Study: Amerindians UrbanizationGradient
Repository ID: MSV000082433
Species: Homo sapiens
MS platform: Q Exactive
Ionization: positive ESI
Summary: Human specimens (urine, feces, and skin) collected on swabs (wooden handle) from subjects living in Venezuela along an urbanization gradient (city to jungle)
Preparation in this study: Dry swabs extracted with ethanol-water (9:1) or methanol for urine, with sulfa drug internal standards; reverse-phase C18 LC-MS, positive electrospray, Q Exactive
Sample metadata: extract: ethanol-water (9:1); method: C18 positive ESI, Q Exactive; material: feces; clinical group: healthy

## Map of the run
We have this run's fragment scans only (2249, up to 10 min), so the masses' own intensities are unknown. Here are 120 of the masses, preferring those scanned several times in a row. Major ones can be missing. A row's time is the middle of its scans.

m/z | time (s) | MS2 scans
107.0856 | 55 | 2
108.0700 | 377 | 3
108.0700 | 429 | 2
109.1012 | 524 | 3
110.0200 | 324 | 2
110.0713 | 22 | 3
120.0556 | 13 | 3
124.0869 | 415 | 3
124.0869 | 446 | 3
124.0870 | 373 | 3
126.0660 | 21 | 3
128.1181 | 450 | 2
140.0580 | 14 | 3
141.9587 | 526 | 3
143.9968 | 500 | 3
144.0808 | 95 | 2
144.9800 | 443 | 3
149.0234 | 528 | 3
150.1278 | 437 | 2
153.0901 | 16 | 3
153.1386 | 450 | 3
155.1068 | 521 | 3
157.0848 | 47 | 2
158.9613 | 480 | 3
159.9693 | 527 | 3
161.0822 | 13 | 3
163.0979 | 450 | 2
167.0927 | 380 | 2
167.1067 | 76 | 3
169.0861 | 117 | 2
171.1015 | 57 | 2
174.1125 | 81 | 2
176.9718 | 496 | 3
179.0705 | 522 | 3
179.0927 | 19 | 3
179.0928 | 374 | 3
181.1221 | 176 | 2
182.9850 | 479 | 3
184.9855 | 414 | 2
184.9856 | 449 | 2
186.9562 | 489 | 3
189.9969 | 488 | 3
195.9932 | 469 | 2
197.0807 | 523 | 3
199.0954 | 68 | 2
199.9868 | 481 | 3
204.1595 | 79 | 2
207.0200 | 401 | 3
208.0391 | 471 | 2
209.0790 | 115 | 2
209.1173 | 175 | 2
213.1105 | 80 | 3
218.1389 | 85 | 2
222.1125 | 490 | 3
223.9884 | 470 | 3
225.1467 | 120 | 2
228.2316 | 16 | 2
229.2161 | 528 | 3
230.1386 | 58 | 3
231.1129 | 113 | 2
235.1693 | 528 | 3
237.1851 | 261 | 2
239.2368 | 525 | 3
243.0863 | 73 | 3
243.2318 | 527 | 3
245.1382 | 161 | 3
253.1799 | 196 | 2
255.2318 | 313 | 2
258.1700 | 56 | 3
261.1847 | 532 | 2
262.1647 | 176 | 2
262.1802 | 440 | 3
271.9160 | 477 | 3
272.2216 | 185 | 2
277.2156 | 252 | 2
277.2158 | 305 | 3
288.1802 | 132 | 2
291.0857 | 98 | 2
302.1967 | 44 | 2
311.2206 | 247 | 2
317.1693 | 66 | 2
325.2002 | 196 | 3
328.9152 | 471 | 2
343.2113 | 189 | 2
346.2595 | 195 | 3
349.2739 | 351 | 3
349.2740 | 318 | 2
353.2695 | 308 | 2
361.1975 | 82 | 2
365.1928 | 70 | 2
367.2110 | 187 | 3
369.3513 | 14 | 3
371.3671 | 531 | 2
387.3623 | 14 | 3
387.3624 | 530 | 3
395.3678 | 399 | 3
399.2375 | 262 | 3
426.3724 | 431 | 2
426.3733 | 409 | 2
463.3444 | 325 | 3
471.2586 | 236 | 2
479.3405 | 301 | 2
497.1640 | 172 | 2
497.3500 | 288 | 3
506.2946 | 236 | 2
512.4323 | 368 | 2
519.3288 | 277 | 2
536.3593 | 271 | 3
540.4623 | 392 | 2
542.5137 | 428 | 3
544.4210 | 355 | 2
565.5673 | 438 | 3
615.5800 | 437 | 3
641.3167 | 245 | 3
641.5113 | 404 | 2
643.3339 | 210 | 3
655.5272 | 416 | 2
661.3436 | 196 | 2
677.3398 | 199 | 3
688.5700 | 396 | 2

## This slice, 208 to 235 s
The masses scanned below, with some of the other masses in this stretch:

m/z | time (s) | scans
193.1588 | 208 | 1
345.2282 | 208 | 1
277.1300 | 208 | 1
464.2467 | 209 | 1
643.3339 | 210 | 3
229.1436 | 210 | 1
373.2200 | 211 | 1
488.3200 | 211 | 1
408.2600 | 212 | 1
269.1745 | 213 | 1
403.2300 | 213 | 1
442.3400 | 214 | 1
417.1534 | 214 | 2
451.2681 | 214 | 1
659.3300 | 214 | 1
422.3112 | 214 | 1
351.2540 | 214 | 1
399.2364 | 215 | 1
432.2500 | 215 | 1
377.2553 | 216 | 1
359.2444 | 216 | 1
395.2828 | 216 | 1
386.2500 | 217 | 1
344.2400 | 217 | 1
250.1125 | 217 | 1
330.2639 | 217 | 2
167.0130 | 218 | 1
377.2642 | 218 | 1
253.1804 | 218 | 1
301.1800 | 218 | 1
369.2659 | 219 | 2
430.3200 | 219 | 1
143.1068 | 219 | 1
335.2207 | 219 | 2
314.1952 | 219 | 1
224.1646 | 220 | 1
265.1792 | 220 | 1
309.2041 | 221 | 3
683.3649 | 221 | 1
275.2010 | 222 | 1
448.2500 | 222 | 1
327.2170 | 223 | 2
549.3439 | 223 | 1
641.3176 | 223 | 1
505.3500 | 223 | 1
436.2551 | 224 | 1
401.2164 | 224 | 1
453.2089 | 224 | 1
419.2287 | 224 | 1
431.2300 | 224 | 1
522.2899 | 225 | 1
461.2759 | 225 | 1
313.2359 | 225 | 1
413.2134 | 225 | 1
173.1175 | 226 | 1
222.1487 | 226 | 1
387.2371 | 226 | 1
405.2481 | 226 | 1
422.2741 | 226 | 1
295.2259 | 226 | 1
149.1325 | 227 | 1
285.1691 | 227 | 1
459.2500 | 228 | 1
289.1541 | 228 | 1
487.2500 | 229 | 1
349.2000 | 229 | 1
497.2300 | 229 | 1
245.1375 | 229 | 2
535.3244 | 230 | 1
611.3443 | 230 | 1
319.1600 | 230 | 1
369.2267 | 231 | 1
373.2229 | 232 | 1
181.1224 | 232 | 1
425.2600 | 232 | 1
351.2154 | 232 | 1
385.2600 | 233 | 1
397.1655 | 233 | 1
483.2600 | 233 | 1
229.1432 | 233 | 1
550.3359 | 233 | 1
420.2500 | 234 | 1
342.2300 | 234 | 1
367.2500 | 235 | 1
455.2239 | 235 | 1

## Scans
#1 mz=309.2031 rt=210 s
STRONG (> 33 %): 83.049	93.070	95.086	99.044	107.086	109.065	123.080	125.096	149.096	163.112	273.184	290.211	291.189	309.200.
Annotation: Ion formula probably C16H30NaO4+. Another ion of the same compound would help confirm this.
Peak formulas, by exact mass: 309.200: precursor; 163.112: C11H15O+; 149.096: C10H13O+; 125.096: C8H13O+; 123.080: C8H11O+; 109.065: C7H9O+; 107.086: C8H11+; 99.044: C5H7O2+; 95.086: C7H11+; 93.070: C7H9+; 83.049: C5H7O+

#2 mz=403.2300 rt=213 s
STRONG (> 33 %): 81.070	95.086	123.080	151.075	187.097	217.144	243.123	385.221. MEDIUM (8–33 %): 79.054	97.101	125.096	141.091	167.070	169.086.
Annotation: Losses from the precursor: H2O to 385.221. By mass alone: 97.101 C7H13+, 95.086 C7H11+, 81.070 C6H9+, 79.054 C6H7+. No confident formula. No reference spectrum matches.

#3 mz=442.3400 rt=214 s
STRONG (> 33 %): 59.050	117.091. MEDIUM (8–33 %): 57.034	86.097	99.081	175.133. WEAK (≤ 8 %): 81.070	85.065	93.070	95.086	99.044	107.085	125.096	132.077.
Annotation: Tentatively PPG (7), CC(O)COC(C)COC(C)COC(C)COC(C)COC(C)COC(C)CO (C21H44O8, [M+NH4]+). Likely class: Organooxygen compounds.
Peak formulas, by exact mass: 175.133: C9H19O3+; 125.096: C8H13O+; 117.091: C6H13O2+; 107.085: C8H11+; 99.081: C6H11O+; 99.044: C5H7O2+; 95.086: C7H11+; 93.070: C7H9+; 85.065: C5H9O+; 81.070: C6H9+; 59.050: C3H7O+; 57.034: C3H5O+
Ranked candidates for C21H44O8 [M+NH4]+: PPG (7), CC(O)COC(C)COC(C)COC(C)COC(C)COC(C)COC(C)CO, p=0.70; CC(O)COCC(C)OCC(C)OCC(C)OCC(C)OCC(C)OCC(C)O, p=0.05; none of these, p=0.25

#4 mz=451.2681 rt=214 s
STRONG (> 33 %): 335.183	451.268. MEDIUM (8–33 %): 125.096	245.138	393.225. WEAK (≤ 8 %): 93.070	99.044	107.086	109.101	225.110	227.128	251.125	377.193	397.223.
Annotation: Ion formula probably C25H39O7+. A better scan would help confirm this.

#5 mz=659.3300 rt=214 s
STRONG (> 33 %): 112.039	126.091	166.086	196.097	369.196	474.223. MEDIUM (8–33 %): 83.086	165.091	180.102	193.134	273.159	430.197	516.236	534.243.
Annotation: By mass alone: 126.091 C7H12NO+, 112.039 C5H6NO2+, 83.086 C6H11+. No confident formula. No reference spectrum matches.

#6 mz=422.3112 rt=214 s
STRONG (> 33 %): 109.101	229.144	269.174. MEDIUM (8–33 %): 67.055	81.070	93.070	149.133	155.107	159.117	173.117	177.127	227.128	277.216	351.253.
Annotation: A weak lead: MG 18:1;O3, C21H40O7, [M+NH4]+.
Peak formulas, by exact mass: 351.253: C21H35O4+; 277.216: C18H29O2+; 229.144: C12H21O4+; 227.128: C12H19O4+; 177.127: C12H17O+; 173.117: C9H17O3+; 159.117: C12H15+; 155.107: C9H15O2+; 149.133: C11H17+; 109.101: C8H13+; 93.070: C7H9+; 81.070: C6H9+; 67.055: C5H7+

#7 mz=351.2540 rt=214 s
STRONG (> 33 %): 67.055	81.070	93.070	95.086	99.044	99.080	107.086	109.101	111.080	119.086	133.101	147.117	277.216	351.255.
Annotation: Ion formula probably C21H35O4+.
Peak formulas, by exact mass: 351.255: precursor; 277.216: C18H29O2+; 147.117: C11H15+; 119.086: C9H11+; 111.080: C7H11O+; 109.101: C8H13+; 107.086: C8H11+; 99.080: C6H11O+; 99.044: C5H7O2+; 95.086: C7H11+; 93.070: C7H9+; 81.070: C6H9+; 67.055: C5H7+

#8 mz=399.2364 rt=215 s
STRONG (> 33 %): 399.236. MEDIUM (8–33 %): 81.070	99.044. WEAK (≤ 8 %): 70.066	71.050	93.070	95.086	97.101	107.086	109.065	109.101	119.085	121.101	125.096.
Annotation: By mass alone: 125.096 C8H13O+, 119.085 C9H11+, 109.101 C8H13+, 107.086 C8H11+, 97.101 C7H13+, 95.086 C7H11+, 93.070 C7H9+, 81.070 C6H9+, 71.050 C4H7O+, 70.066 C4H8N+. Possible markers: 70.066 (proline immonium). No confident formula. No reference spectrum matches.

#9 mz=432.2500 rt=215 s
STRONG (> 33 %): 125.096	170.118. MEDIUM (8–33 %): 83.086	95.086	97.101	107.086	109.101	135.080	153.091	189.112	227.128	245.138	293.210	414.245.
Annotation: By mass alone: 109.101 C8H13+, 107.086 C8H11+, 97.101 C7H13+, 95.086 C7H11+, 83.086 C6H11+. Tentative formulas, best first: C23H34N3O5+, score 0.14. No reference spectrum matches.

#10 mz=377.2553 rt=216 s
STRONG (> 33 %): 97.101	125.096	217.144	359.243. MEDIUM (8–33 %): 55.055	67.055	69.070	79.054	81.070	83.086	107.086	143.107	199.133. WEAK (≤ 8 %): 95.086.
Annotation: Ion formula probably C19H37O7+.
Peak formulas, by exact mass: 359.243: C19H35O6+; 217.144: C11H21O4+; 199.133: C11H19O3+; 143.107: C8H15O2+; 125.096: C8H13O+; 107.086: C8H11+; 97.101: C7H13+; 95.086: C7H11+; 83.086: C6H11+; 81.070: C6H9+; 79.054: C6H7+; 69.070: C5H9+; 67.055: C5H7+; 55.055: C4H7+

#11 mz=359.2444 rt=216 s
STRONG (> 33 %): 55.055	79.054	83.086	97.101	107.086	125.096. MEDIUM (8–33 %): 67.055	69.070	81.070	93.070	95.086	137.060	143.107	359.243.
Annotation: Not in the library, but it fragments like Bonactin (CCC(O)CC1CCC(C(C)C(=O)OC(C)CC2CCC(C(C)C(=O)O)O2)O1) offset by -42.0106 = -C2H2O. Likely C19H34O6, observed as [M+H]+. Treat the relationship as a lead only.
Peak formulas, by exact mass: 359.243: precursor; 143.107: C8H15O2+; 125.096: C8H13O+; 107.086: C8H11+; 97.101: C7H13+; 95.086: C7H11+; 93.070: C7H9+; 83.086: C6H11+; 81.070: C6H9+; 79.054: C6H7+; 69.070: C5H9+; 67.055: C5H7+; 55.055: C4H7+

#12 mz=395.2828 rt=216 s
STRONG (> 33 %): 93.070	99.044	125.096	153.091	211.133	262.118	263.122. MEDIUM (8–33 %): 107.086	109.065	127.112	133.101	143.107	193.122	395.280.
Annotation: By mass alone: 107.086 C8H11+, 93.070 C7H9+. No confident formula. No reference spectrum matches.

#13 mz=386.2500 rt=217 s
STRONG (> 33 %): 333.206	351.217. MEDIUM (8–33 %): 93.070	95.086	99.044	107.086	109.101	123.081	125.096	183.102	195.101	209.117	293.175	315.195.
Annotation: By mass alone: 109.101 C8H13+, 107.086 C8H11+, 95.086 C7H11+, 93.070 C7H9+. No confident formula. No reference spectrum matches.

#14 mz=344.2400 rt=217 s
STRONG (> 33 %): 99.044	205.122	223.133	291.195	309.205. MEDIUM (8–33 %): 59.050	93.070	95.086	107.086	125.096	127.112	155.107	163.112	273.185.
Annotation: By mass alone: 107.086 C8H11+, 95.086 C7H11+, 93.070 C7H9+, 59.050 C3H7O+. No confident formula. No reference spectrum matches.

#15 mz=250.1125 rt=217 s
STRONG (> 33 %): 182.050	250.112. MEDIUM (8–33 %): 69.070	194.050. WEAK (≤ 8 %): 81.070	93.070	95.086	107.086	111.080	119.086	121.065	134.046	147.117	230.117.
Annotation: Likely formula C11H15N5S ([M+H]+, ion C11H16N5S+).
Peak formulas, by exact mass: 250.112: precursor; 194.050: C7H8N5S+; 182.050: C6H8N5S+; 93.070: C7H9+; 69.070: C5H9+
Ranked candidates for C11H15N5S [M+H]+: N-(3-methylbut-2-enyl)-2-methylsulfanyl-7H-purin-6-amine, CSc1nc(NCC=C(C)C)c2[nH]cnc2n1, p=0.52; none of these, p=0.48

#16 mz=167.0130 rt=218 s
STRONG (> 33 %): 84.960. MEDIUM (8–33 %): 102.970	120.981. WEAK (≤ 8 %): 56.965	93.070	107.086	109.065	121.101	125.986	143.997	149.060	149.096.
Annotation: Reads as inorganic or metal-containing ion.

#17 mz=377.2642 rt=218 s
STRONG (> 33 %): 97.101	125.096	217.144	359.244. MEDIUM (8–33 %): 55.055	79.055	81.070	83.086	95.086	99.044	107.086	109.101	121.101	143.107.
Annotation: By mass alone: 109.101 C8H13+, 107.086 C8H11+, 97.101 C7H13+, 95.086 C7H11+, 83.086 C6H11+, 81.070 C6H9+, 79.055 C6H7+, 55.055 C4H7+. No confident formula. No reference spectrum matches.

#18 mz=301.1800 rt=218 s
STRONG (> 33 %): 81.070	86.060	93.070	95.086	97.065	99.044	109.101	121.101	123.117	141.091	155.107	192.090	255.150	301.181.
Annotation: Ion formula probably C19H25O3+.
Peak formulas, by exact mass: 301.181: precursor; 155.107: C9H15O2+; 141.091: C8H13O2+; 123.117: C9H15+; 109.101: C8H13+; 99.044: C5H7O2+; 97.065: C6H9O+; 95.086: C7H11+; 93.070: C7H9+; 81.070: C6H9+

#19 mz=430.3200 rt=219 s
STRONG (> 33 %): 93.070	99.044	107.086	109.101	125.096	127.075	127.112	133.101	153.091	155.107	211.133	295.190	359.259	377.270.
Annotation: By mass alone: 109.101 C8H13+, 107.086 C8H11+, 99.044 C5H7O2+, 93.070 C7H9+. No confident formula. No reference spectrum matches.

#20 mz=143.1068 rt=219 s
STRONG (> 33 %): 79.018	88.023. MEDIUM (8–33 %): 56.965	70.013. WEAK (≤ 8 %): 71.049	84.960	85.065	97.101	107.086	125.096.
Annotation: Likely formula C8H14O2 ([M+H]+, ion C8H15O2+). Much of the strong signal is not assigned to this ion.

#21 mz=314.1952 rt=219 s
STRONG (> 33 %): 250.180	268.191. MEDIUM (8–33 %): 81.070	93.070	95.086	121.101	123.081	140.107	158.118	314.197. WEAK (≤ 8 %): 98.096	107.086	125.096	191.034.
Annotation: Ion formula probably C16H28NO5+. A better scan would help confirm this.
Peak formulas, by exact mass: 314.197: precursor; 268.191: C15H26NO3+; 250.180: C15H24NO2+; 158.118: C8H16NO2+; 125.096: C8H13O+; 123.081: C8H11O+; 107.086: C8H11+; 95.086: C7H11+; 93.070: C7H9+; 81.070: C6H9+

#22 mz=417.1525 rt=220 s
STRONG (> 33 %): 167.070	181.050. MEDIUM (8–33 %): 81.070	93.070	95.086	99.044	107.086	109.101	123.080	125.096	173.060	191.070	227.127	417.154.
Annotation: By mass alone: 125.096 C8H13O+, 109.101 C8H13+, 107.086 C8H11+, 99.044 C5H7O2+, 95.086 C7H11+, 93.070 C7H9+, 81.070 C6H9+. Tentative formulas, best first: C22H25O8+, score 0.26. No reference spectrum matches.

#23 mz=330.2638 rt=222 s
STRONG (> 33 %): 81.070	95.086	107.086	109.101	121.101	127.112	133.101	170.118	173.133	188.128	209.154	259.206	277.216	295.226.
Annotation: Ion formula probably C18H36NO4+.
Peak formulas, by exact mass: 295.226: C18H31O3+; 277.216: C18H29O2+; 259.206: C18H27O+; 188.128: C9H18NO3+; 173.133: C13H17+; 170.118: C9H16NO2+; 127.112: C8H15O+; 109.101: C8H13+; 107.086: C8H11+; 95.086: C7H11+; 81.070: C6H9+

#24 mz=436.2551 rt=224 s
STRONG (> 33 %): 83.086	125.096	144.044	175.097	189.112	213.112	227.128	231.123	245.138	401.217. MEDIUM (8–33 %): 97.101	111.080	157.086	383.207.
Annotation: Composition C20H38NO9+; not identified further. Likely class: Glycerolipids.
Peak formulas, by exact mass: 401.217: C20H33O8+; 383.207: C20H31O7+; 245.138: C12H21O5+; 231.123: C11H19O5+; 227.128: C12H19O4+; 213.112: C11H17O4+; 189.112: C9H17O4+; 175.097: C8H15O4+; 157.086: C8H13O3+; 125.096: C8H13O+; 111.080: C7H11O+; 97.101: C7H13+; 83.086: C6H11+

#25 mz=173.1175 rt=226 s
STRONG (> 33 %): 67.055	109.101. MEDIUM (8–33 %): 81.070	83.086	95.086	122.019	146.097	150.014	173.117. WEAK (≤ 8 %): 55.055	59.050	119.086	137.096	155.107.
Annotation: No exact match. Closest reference: FA 9:2 ([M+H]+ 155.1067), shifted by +18.0106 (+H2O). Ion formula C9H17O3+. Most simply water added: a hydrated form, or a less dehydrated ion of the same compound, position undetermined. The scaffold is a hypothesis.
Peak formulas, by exact mass: 173.117: precursor; 155.107: C9H15O2+; 137.096: C9H13O+; 119.086: C9H11+; 109.101: C8H13+; 95.086: C7H11+; 83.086: C6H11+; 81.070: C6H9+; 67.055: C5H7+; 59.050: C3H7O+; 55.055: C4H7+

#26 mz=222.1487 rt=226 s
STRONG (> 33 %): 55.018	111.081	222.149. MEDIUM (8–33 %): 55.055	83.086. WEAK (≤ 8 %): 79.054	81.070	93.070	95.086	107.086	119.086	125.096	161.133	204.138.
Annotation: Composition C13H20NO2+; not identified further.
Peak formulas, by exact mass: 222.149: precursor; 204.138: C13H18NO+; 161.133: C12H17+; 125.096: C8H13O+; 119.086: C9H11+; 111.081: C7H11O+; 107.086: C8H11+; 95.086: C7H11+; 93.070: C7H9+; 83.086: C6H11+; 81.070: C6H9+; 79.054: C6H7+; 55.055: C4H7+; 55.018: C3H3O+

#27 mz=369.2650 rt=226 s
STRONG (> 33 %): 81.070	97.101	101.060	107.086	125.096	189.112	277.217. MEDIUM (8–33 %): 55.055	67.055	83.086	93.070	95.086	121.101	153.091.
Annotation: Composition C21H37O5+; not identified further.
Peak formulas, by exact mass: 277.217: C18H29O2+; 189.112: C9H17O4+; 153.091: C9H13O2+; 125.096: C8H13O+; 107.086: C8H11+; 101.060: C5H9O2+; 97.101: C7H13+; 95.086: C7H11+; 93.070: C7H9+; 83.086: C6H11+; 81.070: C6H9+; 67.055: C5H7+; 55.055: C4H7+

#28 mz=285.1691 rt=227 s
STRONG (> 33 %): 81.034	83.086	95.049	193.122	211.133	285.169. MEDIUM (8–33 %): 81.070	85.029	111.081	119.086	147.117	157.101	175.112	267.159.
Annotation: Composition C15H25O5+; not identified further. Likely class: Fatty Acyls.
Peak formulas, by exact mass: 285.169: precursor; 267.159: C15H23O4+; 211.133: C12H19O3+; 193.122: C12H17O2+; 175.112: C12H15O+; 157.101: C12H13+; 147.117: C11H15+; 119.086: C9H11+; 111.081: C7H11O+; 95.049: C6H7O+; 85.029: C4H5O2+; 83.086: C6H11+; 81.070: C6H9+; 81.034: C5H5O+

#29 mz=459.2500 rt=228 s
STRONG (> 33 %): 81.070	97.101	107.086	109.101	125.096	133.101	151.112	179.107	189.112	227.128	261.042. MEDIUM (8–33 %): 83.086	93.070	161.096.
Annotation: Tentative formulas, best first: C23H40O7P+, score 0.66; C25H35N2O6+, score 0.12. The first would be C23H39O7P as [M+H]+. Assuming C23H40O7P+: assigned ions: 227.128 C12H19O4+, 189.112 C9H17O4+, 179.107 C11H15O2+, 161.096 C11H13O+, 151.112 C10H15O+, 125.096 C8H13O+, 109.101 C8H13+, 107.086 C8H11+, 97.101 C7H13+, 93.070 C7H9+, 83.086 C6H11+, 81.070 C6H9+. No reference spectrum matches.

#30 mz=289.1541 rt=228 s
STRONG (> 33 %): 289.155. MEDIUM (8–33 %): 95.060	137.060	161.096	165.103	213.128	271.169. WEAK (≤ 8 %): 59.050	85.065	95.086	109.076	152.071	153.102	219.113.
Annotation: Tentative formulas, best first: C16H21N2O3+, score 0.86. The first would be C16H20N2O3 as [M+H]+. Assuming C16H21N2O3+: peaks explained: 219.113 C12H15N2O2+, 213.128 C15H17O+, 165.103 C9H13N2O+, 161.096 C11H13O+, 153.102 C8H13N2O+, 152.071 C8H10NO2+, 137.060 C8H9O2+, 109.076 C6H9N2+, 95.086 C7H11+, 95.060 C5H7N2+, 85.065 C5H9O+, 59.050 C3H7O+. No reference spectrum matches.

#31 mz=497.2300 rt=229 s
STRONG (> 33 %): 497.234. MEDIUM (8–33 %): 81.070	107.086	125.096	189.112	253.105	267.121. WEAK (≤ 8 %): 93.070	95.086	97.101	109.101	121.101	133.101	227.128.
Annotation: By mass alone: 109.101 C8H13+, 107.086 C8H11+, 97.101 C7H13+, 95.086 C7H11+, 93.070 C7H9+, 81.070 C6H9+. No confident formula. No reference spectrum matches.

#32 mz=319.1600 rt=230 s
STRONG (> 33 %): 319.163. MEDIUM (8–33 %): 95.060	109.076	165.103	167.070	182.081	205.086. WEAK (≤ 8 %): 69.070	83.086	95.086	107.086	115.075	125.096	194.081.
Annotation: Tentative formulas, best first: C12H23N4O6+, score 0.52. The first would be C12H22N4O6 as [M+H]+. Assuming C12H23N4O6+: assigned product ions: 194.081 C10H12NO3+, 182.081 C9H12NO3+, 167.070 C9H11O3+, 165.103 C9H13N2O+, 125.096 C8H13O+, 115.075 C6H11O2+, 109.076 C6H9N2+, 107.086 C8H11+, 95.086 C7H11+, 95.060 C5H7N2+, 83.086 C6H11+, 69.070 C5H9+. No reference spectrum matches.

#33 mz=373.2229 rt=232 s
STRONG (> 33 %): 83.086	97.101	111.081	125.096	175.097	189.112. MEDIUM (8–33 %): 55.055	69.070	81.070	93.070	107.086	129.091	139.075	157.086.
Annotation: Ion formula probably C19H33O7+.
Peak formulas, by exact mass: 189.112: C9H17O4+; 175.097: C8H15O4+; 157.086: C8H13O3+; 139.075: C8H11O2+; 129.091: C7H13O2+; 125.096: C8H13O+; 111.081: C7H11O+; 107.086: C8H11+; 97.101: C7H13+; 93.070: C7H9+; 83.086: C6H11+; 81.070: C6H9+; 69.070: C5H9+; 55.055: C4H7+

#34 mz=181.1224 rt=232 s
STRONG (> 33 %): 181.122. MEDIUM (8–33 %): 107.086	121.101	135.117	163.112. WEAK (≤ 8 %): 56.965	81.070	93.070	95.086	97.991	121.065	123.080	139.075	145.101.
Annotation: [M+H]+, C11H16O2, CC1(C)CCCC2(C)OC(=O)C=C12, Dihydroactinidiolide [level 2]. Class: Benzofurans.
Peak formulas, by exact mass: 181.122: precursor; 163.112: C11H15O+; 145.101: C11H13+; 139.075: C8H11O2+; 135.117: C10H15+; 123.080: C8H11O+; 121.065: C8H9O+; 107.086: C8H11+; 95.086: C7H11+; 93.070: C7H9+; 81.070: C6H9+

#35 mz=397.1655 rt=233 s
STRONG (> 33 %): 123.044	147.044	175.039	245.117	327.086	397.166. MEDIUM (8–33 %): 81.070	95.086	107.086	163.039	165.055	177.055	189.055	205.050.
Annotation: Ion formula probably C23H25O6+.
Peak formulas, by exact mass: 397.166: precursor; 327.086: C18H15O6+; 245.117: C15H17O3+; 205.050: C11H9O4+; 189.055: C11H9O3+; 177.055: C10H9O3+; 175.039: C10H7O3+; 165.055: C9H9O3+; 163.039: C9H7O3+; 147.044: C9H7O2+; 123.044: C7H7O2+; 107.086: C8H11+; 95.086: C7H11+; 81.070: C6H9+

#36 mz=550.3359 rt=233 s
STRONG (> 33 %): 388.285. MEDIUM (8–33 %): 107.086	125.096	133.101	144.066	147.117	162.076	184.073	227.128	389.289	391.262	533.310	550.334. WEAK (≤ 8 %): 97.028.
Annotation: Ion formula probably C30H48NO8+. Another ion of the same compound would help confirm this.
Peak formulas, by exact mass: 550.334: precursor; 533.310: C30H45O8+; 391.262: C27H35O2+; 388.285: C24H38NO3+; 227.128: C12H19O4+; 162.076: C6H12NO4+; 147.117: C11H15+; 144.066: C6H10NO3+; 125.096: C8H13O+; 107.086: C8H11+; 97.028: C5H5O2+

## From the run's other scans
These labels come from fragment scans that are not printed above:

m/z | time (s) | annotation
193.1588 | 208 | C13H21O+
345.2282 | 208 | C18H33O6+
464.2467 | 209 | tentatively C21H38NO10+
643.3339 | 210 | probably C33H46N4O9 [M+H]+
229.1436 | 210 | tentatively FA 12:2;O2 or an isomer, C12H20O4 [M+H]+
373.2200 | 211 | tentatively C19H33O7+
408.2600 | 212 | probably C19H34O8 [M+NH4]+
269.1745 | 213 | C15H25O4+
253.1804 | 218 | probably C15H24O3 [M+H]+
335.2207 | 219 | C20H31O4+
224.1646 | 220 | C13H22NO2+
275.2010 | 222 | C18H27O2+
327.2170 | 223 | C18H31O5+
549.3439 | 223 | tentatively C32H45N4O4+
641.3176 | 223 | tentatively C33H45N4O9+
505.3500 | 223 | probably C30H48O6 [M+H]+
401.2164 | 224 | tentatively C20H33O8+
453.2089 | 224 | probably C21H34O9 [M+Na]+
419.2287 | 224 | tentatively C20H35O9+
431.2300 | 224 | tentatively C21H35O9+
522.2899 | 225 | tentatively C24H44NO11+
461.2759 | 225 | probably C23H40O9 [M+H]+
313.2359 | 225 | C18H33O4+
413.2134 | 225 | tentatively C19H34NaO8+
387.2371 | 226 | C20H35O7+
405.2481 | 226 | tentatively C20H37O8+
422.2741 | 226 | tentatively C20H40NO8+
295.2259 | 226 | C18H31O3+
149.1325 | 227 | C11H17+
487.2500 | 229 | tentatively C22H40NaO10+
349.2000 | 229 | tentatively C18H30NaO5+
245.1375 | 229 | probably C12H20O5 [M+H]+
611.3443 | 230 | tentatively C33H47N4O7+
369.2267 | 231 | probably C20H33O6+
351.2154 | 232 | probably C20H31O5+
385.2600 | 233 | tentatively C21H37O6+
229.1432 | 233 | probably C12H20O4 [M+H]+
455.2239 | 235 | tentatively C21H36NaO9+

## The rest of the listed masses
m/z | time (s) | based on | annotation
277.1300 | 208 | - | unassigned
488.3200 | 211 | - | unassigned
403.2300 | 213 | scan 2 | unassigned
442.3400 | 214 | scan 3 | tentatively PPG (7), C21H44O8 [M+NH4]+, usually a lab contaminant
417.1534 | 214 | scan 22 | unassigned
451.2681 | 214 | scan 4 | tentatively C25H39O7+
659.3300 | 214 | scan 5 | unassigned
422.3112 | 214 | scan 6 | tentatively MG 18:1;O3, C21H40O7 [M+NH4]+
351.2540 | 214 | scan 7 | tentatively C21H35O4+
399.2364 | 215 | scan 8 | unassigned
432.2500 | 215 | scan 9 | unassigned
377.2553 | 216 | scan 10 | tentatively C19H37O7+
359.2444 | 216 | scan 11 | probably C19H34O6 [M+H]+
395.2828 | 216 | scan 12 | unassigned
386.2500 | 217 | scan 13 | unassigned
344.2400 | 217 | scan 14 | unassigned
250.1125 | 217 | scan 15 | probably C11H15N5S [M+H]+
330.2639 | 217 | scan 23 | tentatively C18H36NO4+
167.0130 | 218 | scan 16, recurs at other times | probably an inorganic or metal-containing ion (perhaps background, or a peak's tail)
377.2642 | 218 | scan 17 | unassigned
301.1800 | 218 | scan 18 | tentatively C19H25O3+
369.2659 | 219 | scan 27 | C21H37O5+
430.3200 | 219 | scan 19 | unassigned
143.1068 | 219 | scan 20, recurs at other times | probably C8H14O2 [M+H]+ (the spectrum may be mixed) (perhaps background, or a peak's tail)
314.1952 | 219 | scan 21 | tentatively C16H28NO5+
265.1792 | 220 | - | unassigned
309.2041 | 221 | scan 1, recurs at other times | tentatively C16H30NaO4+ (perhaps background, or a peak's tail)
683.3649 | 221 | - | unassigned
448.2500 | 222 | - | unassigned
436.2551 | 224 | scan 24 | C20H38NO9+
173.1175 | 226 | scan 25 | C9H17O3+
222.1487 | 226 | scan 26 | C13H20NO2+
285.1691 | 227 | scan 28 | C15H25O5+
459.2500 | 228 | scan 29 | unassigned
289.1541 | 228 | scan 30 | unassigned
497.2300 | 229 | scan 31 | unassigned
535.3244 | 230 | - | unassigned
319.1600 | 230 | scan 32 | unassigned
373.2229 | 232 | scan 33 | tentatively C19H33O7+
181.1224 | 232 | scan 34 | putatively Dihydroactinidiolide, C11H16O2 [M+H]+
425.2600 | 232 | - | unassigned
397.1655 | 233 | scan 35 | tentatively C23H25O6+
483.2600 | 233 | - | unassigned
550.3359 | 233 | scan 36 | tentatively C30H48NO8+
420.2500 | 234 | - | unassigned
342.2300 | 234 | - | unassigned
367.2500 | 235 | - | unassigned